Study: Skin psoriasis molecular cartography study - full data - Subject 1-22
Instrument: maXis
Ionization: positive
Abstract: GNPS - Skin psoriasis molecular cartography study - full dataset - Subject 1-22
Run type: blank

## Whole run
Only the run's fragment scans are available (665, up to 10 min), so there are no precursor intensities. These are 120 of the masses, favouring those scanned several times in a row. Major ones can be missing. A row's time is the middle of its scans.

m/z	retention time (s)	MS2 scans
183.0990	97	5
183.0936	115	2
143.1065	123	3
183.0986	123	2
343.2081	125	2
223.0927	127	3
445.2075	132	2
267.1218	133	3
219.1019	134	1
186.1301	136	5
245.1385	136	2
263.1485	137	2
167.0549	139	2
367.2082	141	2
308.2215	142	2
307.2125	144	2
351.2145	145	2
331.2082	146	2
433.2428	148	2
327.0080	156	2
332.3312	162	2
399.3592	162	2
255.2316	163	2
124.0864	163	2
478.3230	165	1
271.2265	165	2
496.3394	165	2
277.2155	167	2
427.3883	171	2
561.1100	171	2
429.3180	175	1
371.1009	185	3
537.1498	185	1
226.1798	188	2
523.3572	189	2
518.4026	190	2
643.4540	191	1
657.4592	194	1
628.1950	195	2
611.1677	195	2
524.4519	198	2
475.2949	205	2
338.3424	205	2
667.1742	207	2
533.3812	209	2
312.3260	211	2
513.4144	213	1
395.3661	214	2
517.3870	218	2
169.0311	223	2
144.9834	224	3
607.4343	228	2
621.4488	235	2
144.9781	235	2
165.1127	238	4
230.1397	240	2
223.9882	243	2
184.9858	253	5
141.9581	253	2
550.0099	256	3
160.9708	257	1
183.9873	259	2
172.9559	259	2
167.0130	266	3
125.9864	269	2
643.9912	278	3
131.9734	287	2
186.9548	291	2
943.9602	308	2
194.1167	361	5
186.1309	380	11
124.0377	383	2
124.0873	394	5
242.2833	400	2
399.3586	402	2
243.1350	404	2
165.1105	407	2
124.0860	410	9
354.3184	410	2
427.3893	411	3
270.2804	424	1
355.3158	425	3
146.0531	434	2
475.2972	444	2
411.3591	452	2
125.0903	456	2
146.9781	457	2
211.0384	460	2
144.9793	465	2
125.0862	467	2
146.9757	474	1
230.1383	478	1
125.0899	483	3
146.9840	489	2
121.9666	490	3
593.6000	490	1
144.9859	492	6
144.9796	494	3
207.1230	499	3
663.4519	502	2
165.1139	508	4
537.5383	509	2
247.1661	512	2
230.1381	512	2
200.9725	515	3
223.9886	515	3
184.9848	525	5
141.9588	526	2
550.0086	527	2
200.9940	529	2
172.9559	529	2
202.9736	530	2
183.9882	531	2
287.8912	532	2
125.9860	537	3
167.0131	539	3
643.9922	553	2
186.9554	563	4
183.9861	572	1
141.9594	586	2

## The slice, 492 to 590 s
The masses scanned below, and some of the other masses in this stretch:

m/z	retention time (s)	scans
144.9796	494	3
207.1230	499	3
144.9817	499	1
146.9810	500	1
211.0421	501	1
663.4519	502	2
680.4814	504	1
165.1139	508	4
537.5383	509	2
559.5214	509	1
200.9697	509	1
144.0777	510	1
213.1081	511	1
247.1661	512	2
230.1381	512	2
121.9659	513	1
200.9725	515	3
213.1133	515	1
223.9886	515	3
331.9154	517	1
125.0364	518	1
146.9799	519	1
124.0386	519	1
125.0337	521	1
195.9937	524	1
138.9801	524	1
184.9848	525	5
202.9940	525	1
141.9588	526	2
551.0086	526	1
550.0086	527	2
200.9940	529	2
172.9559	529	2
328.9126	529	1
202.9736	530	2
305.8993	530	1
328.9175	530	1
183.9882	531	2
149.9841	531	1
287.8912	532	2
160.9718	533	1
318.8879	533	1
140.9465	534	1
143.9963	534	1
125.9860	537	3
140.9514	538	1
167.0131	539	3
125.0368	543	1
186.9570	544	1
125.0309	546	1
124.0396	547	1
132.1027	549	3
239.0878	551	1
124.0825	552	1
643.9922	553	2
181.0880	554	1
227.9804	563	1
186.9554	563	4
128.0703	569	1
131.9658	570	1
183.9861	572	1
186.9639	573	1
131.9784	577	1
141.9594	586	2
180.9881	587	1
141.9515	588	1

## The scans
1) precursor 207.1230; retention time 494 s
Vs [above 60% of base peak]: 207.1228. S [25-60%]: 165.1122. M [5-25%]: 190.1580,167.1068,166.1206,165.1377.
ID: Ion formula probably C10H15N4O+. This scan alone may not settle the call. Estimated probability 0.76.
Fragment ions: 165.1122 = C8H13N4+ loss of C2H2O; 166.1206 = C8H14N4+•; 207.1228 = C10H15N4O+ precursor

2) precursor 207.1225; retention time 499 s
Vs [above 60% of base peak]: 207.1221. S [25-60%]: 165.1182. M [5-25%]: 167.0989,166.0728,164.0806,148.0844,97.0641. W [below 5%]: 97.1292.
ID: Ion formula probably C10H15N4O+. This scan alone may not settle the call.

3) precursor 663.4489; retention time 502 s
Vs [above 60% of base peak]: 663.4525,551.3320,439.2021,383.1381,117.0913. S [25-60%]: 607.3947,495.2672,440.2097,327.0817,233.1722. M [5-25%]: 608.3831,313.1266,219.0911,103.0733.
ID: Ion formula C42H64O4P+; adduct and structure open. This scan alone may not settle the call.

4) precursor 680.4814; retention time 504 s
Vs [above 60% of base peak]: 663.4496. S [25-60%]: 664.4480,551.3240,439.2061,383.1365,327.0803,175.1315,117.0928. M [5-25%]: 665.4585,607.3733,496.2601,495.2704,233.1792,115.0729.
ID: Ion formula probably C42H67NO4P+. Estimated probability 0.83. Likely class: Organic phosphoric acids and derivatives. This scan alone may not settle the call.
Fragment ions: 439.2061 = C26H32O4P+; 496.2601 = C29H39NO4P+; 551.3240 = C34H48O4P+; 663.4496 = C42H64O4P+ loss of NH3; 664.4480 = C41H63NO4P+ loss of CH4; 665.4585 = C41H64NO4P+•

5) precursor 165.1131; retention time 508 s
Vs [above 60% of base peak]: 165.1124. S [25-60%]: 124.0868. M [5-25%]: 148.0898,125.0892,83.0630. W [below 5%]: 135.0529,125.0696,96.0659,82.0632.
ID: Ion formula probably C8H13N4+. This scan alone may not settle the call. Estimated probability 0.78.
Fragment ions: 124.0868 = C6H10N3+ loss of C2H3N; 165.1124 = C8H13N4+ precursor

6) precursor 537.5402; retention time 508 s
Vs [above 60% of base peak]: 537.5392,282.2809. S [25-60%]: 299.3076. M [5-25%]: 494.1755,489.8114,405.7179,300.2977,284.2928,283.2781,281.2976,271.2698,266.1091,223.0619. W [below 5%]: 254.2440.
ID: [M+H]+ of C34H68N2O2; a weak lead is N-[2-(hexadecanoylamino)ethyl]hexadecanamide, CCCCCCCCCCCCCCCC(=O)NCCNC(=O)CCCCCCCCCCCCCCC or something close to it. Estimated probability 0.52. Likely class: Fatty Acyls.
Possible structures for C34H68N2O2 [M+H]+ (probability): N-[2-(hexadecanoylamino)ethyl]hexadecanamide, CCCCCCCCCCCCCCCC(=O)NCCNC(=O)CCCCCCCCCCCCCCC, p=0.40; none of these, p=0.60
Fragment ions: 282.2809 = C18H36NO+; 284.2928 = C18H38NO+; 299.3076 = C18H39N2O+; 537.5392 = C34H69N2O2+ precursor

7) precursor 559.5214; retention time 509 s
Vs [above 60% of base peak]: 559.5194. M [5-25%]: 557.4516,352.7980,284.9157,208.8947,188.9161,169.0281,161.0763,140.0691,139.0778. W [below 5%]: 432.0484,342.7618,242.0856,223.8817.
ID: Comes out with scan 6, and together they fit one molecule, C34H68N2O2, as [M+H]+ there and [M+Na]+ here. That would make the ion C34H68N2NaO2+.

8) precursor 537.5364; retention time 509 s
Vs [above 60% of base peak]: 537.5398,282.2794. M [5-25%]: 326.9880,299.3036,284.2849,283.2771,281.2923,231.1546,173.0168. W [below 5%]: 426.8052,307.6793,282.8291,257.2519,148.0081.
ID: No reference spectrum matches. Formula candidates: C34H69N2O2+, score 0.22.

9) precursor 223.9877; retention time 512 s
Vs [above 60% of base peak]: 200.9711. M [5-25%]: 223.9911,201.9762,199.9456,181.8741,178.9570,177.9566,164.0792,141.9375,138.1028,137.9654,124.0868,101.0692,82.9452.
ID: Reads as inorganic or metal-containing ion. This scan alone may not settle the call. Estimated probability 0.77.

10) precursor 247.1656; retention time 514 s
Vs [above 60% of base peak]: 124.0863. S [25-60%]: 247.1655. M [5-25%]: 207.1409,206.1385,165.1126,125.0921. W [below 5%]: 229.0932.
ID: Ion formula probably C12H19N6+. Estimated probability 0.74.
Fragment ions: 124.0863 = C6H10N3+; 165.1126 = C8H13N4+ loss of C4H6N2; 206.1385 = C10H16N5+ loss of C2H3N; 247.1655 = C12H19N6+ precursor

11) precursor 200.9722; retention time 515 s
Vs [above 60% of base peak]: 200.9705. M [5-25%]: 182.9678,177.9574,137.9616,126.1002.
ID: Ion formula probably C9H3ClNaO2+. This scan alone may not settle the call.

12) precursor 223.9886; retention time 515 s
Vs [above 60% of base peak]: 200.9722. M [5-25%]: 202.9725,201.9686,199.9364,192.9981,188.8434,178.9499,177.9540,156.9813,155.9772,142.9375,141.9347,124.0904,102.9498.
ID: Reads as inorganic or metal-containing ion. Estimated probability 0.80.

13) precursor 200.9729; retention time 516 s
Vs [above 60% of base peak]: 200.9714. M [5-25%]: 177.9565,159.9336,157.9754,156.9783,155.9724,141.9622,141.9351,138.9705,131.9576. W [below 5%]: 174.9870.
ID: Ion formula probably C9H3ClNaO2+. This scan alone may not settle the call.

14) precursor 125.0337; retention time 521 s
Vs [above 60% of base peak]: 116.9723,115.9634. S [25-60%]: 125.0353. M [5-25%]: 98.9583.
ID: Ion formula probably C5H5N2O2+.

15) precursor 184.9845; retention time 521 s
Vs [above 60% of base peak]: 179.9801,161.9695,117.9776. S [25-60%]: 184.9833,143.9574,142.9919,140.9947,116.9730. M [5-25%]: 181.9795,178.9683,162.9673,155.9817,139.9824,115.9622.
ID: Reads as inorganic or metal-containing ion. Estimated probability 0.80.

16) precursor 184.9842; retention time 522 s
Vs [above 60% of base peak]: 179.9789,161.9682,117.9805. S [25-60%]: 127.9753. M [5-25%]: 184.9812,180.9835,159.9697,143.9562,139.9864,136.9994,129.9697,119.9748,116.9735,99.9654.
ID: Reads as inorganic or metal-containing ion. Estimated probability 0.80.

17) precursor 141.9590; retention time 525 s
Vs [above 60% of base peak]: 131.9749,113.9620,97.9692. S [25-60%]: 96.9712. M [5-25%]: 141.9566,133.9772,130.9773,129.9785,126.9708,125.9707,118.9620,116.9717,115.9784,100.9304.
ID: Reads as inorganic or metal-containing ion. Estimated probability 0.80.

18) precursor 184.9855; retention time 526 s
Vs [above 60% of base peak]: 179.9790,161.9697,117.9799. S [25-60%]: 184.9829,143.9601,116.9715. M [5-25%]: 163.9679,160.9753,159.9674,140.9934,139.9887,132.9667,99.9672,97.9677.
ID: Reads as inorganic or metal-containing ion. Estimated probability 0.80.

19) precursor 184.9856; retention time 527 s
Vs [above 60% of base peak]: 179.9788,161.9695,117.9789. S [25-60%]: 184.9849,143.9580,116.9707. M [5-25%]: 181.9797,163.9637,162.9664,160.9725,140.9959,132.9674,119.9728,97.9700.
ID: Reads as inorganic or metal-containing ion. Estimated probability 0.80.

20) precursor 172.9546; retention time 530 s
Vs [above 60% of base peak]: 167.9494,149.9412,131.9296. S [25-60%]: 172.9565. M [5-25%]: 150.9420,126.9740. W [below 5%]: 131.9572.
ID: Reads as inorganic or metal-containing ion. Estimated probability 0.80.

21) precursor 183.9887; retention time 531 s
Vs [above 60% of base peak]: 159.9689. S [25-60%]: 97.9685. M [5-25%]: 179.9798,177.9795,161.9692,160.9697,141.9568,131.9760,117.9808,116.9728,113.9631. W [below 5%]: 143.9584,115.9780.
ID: Reads as inorganic or metal-containing ion. Estimated probability 0.80.

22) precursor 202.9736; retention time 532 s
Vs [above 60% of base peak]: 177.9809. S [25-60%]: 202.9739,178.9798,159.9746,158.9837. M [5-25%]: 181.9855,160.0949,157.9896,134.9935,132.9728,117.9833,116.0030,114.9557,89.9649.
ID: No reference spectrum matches. Formula: undetermined. Losses from the precursor: CO2 to 158.9837.

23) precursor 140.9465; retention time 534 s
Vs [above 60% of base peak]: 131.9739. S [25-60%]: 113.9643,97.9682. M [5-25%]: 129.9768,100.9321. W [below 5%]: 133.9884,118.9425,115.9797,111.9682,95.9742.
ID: Reads as inorganic or metal-containing ion. Estimated probability 0.80.

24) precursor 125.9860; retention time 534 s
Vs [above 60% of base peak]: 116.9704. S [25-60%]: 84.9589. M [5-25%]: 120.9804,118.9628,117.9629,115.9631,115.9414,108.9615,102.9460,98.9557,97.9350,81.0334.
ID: Reads as inorganic or metal-containing ion. This scan alone may not settle the call. Estimated probability 0.74.

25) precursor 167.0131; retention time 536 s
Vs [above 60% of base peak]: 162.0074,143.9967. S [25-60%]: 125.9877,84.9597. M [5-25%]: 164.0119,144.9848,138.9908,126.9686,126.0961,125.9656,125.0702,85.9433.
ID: Probably not a sample metabolite as such: calcium adduct ion, CaC5H7N2O2+. Estimated probability 0.86.

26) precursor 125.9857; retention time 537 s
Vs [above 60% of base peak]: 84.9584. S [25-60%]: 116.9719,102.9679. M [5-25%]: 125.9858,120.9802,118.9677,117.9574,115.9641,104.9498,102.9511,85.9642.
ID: Reads as inorganic or metal-containing ion. Estimated probability 0.80.

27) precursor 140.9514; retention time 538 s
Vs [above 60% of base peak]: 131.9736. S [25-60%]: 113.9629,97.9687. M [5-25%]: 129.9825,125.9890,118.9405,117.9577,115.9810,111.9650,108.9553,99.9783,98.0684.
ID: Reads as inorganic or metal-containing ion. Estimated probability 0.80.

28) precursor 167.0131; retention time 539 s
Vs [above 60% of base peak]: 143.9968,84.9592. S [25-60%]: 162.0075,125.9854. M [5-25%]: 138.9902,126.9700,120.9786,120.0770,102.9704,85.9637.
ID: Probably not a sample metabolite as such: calcium adduct ion, CaC5H7N2O2+. Estimated probability 0.86.

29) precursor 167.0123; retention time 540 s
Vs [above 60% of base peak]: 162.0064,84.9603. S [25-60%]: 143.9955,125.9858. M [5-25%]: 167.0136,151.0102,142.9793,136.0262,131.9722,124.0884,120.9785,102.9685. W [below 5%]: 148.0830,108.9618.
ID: Reads as inorganic or metal-containing ion. Estimated probability 0.80.

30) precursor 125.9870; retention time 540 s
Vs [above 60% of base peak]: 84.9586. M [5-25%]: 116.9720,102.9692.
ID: Reads as inorganic or metal-containing ion. Estimated probability 0.80.

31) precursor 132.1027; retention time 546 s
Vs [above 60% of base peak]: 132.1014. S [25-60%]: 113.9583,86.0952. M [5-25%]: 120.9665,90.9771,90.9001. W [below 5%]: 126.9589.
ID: Ion formula probably C6H14NO2+.

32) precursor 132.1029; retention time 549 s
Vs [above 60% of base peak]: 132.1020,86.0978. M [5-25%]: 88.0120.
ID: Ion formula probably C6H14NO2+. This scan alone may not settle the call.

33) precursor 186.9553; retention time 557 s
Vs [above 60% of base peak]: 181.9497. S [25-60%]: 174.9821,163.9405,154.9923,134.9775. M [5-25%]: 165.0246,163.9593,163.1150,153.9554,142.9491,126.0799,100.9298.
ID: Reads as inorganic or metal-containing ion. This scan alone may not settle the call. Estimated probability 0.74.

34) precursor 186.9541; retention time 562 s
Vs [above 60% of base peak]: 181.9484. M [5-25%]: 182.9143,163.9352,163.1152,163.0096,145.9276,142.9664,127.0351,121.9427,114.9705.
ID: Reads as inorganic or metal-containing ion. This scan alone may not settle the call. Estimated probability 0.62.

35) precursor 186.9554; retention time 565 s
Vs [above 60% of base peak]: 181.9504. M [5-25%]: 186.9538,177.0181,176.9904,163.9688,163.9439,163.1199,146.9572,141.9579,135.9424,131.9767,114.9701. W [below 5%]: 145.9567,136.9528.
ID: Reads as inorganic or metal-containing ion. Estimated probability 0.80.

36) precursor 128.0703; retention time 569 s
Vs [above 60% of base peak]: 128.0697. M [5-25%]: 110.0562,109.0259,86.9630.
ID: Ion formula C6H10NO2+; adduct and structure open.

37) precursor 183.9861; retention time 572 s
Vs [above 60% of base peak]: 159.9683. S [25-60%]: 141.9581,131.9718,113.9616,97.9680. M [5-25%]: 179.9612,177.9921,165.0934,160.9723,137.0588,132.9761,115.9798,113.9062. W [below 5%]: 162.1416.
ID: Reads as inorganic or metal-containing ion. Estimated probability 0.80.

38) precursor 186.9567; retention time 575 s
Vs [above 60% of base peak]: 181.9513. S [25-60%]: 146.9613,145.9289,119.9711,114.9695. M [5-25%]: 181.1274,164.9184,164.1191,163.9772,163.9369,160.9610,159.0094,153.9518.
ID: Reads as inorganic or metal-containing ion. This scan alone may not settle the call. Estimated probability 0.75.

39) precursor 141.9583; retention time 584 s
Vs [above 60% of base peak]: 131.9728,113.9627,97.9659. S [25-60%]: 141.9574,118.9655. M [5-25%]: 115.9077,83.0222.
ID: Reads as inorganic or metal-containing ion. Estimated probability 0.80.

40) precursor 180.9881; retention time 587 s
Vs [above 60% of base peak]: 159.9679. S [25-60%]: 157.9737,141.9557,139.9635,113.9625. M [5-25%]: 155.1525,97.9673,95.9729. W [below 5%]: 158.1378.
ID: Reads as inorganic or metal-containing ion. Estimated probability 0.80.

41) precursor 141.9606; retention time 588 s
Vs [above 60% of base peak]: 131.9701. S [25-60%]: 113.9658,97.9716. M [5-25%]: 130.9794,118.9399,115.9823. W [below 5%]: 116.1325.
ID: Reads as inorganic or metal-containing ion. Estimated probability 0.80.

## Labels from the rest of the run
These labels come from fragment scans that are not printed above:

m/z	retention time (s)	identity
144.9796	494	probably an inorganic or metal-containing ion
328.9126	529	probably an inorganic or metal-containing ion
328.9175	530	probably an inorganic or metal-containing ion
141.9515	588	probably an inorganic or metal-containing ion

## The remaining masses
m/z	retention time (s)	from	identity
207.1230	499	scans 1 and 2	tentatively C10H15N4O+
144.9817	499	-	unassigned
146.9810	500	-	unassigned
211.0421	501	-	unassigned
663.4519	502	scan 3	probably C42H64O4P+
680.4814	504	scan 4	tentatively C42H67NO4P+
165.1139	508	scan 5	tentatively C8H13N4+
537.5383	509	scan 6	tentatively N-[2-(hexadecanoylamino)ethyl]hexadecanamide or an isomer, C34H68N2O2 [M+H]+, usually a lab contaminant
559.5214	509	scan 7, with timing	probably [M+Na]+ of the molecule that gives 537.5383 (tentatively N-[2-(hexadecanoylamino)ethyl]hexadecanamide or an isomer), usually a lab contaminant
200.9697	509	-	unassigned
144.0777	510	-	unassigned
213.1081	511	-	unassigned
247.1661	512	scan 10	tentatively C12H19N6+
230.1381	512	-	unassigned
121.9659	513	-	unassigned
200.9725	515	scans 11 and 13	tentatively C9H3ClNaO2+
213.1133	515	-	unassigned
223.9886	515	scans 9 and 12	probably an inorganic or metal-containing ion
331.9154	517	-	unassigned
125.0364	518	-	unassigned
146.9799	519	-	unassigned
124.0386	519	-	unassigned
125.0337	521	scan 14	tentatively C5H5N2O2+
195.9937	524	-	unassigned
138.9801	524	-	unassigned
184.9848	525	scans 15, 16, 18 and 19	probably an inorganic or metal-containing ion
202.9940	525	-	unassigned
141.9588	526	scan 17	probably an inorganic or metal-containing ion
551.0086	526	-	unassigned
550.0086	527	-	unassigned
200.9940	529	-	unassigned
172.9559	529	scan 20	probably an inorganic or metal-containing ion
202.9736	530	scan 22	unassigned
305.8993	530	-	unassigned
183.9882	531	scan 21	probably an inorganic or metal-containing ion
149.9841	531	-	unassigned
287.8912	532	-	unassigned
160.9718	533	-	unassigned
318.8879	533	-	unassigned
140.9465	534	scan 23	probably an inorganic or metal-containing ion
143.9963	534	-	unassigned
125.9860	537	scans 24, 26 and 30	probably an inorganic or metal-containing ion
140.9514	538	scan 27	probably an inorganic or metal-containing ion
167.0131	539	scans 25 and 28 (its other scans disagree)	probably a calcium adduct ion
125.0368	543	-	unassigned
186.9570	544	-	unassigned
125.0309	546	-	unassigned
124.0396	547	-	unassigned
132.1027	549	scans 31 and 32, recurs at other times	tentatively C6H14NO2+ (perhaps background, or a peak's tail)
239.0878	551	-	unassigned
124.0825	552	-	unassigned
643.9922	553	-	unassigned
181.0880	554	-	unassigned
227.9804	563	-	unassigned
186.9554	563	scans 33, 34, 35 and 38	probably an inorganic or metal-containing ion
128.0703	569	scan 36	probably C6H10NO2+
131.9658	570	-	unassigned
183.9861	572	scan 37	probably an inorganic or metal-containing ion
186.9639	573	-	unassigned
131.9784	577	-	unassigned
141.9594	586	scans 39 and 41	probably an inorganic or metal-containing ion
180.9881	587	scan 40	probably an inorganic or metal-containing ion

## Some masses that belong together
- At 509 s, 2 masses probably come from one molecule, tentatively N-[2-(hexadecanoylamino)ethyl]hexadecanamide or an isomer (C34H68N2O2), usually a lab contaminant: 537.5383 [M+H]+ and 559.5214 [M+Na]+.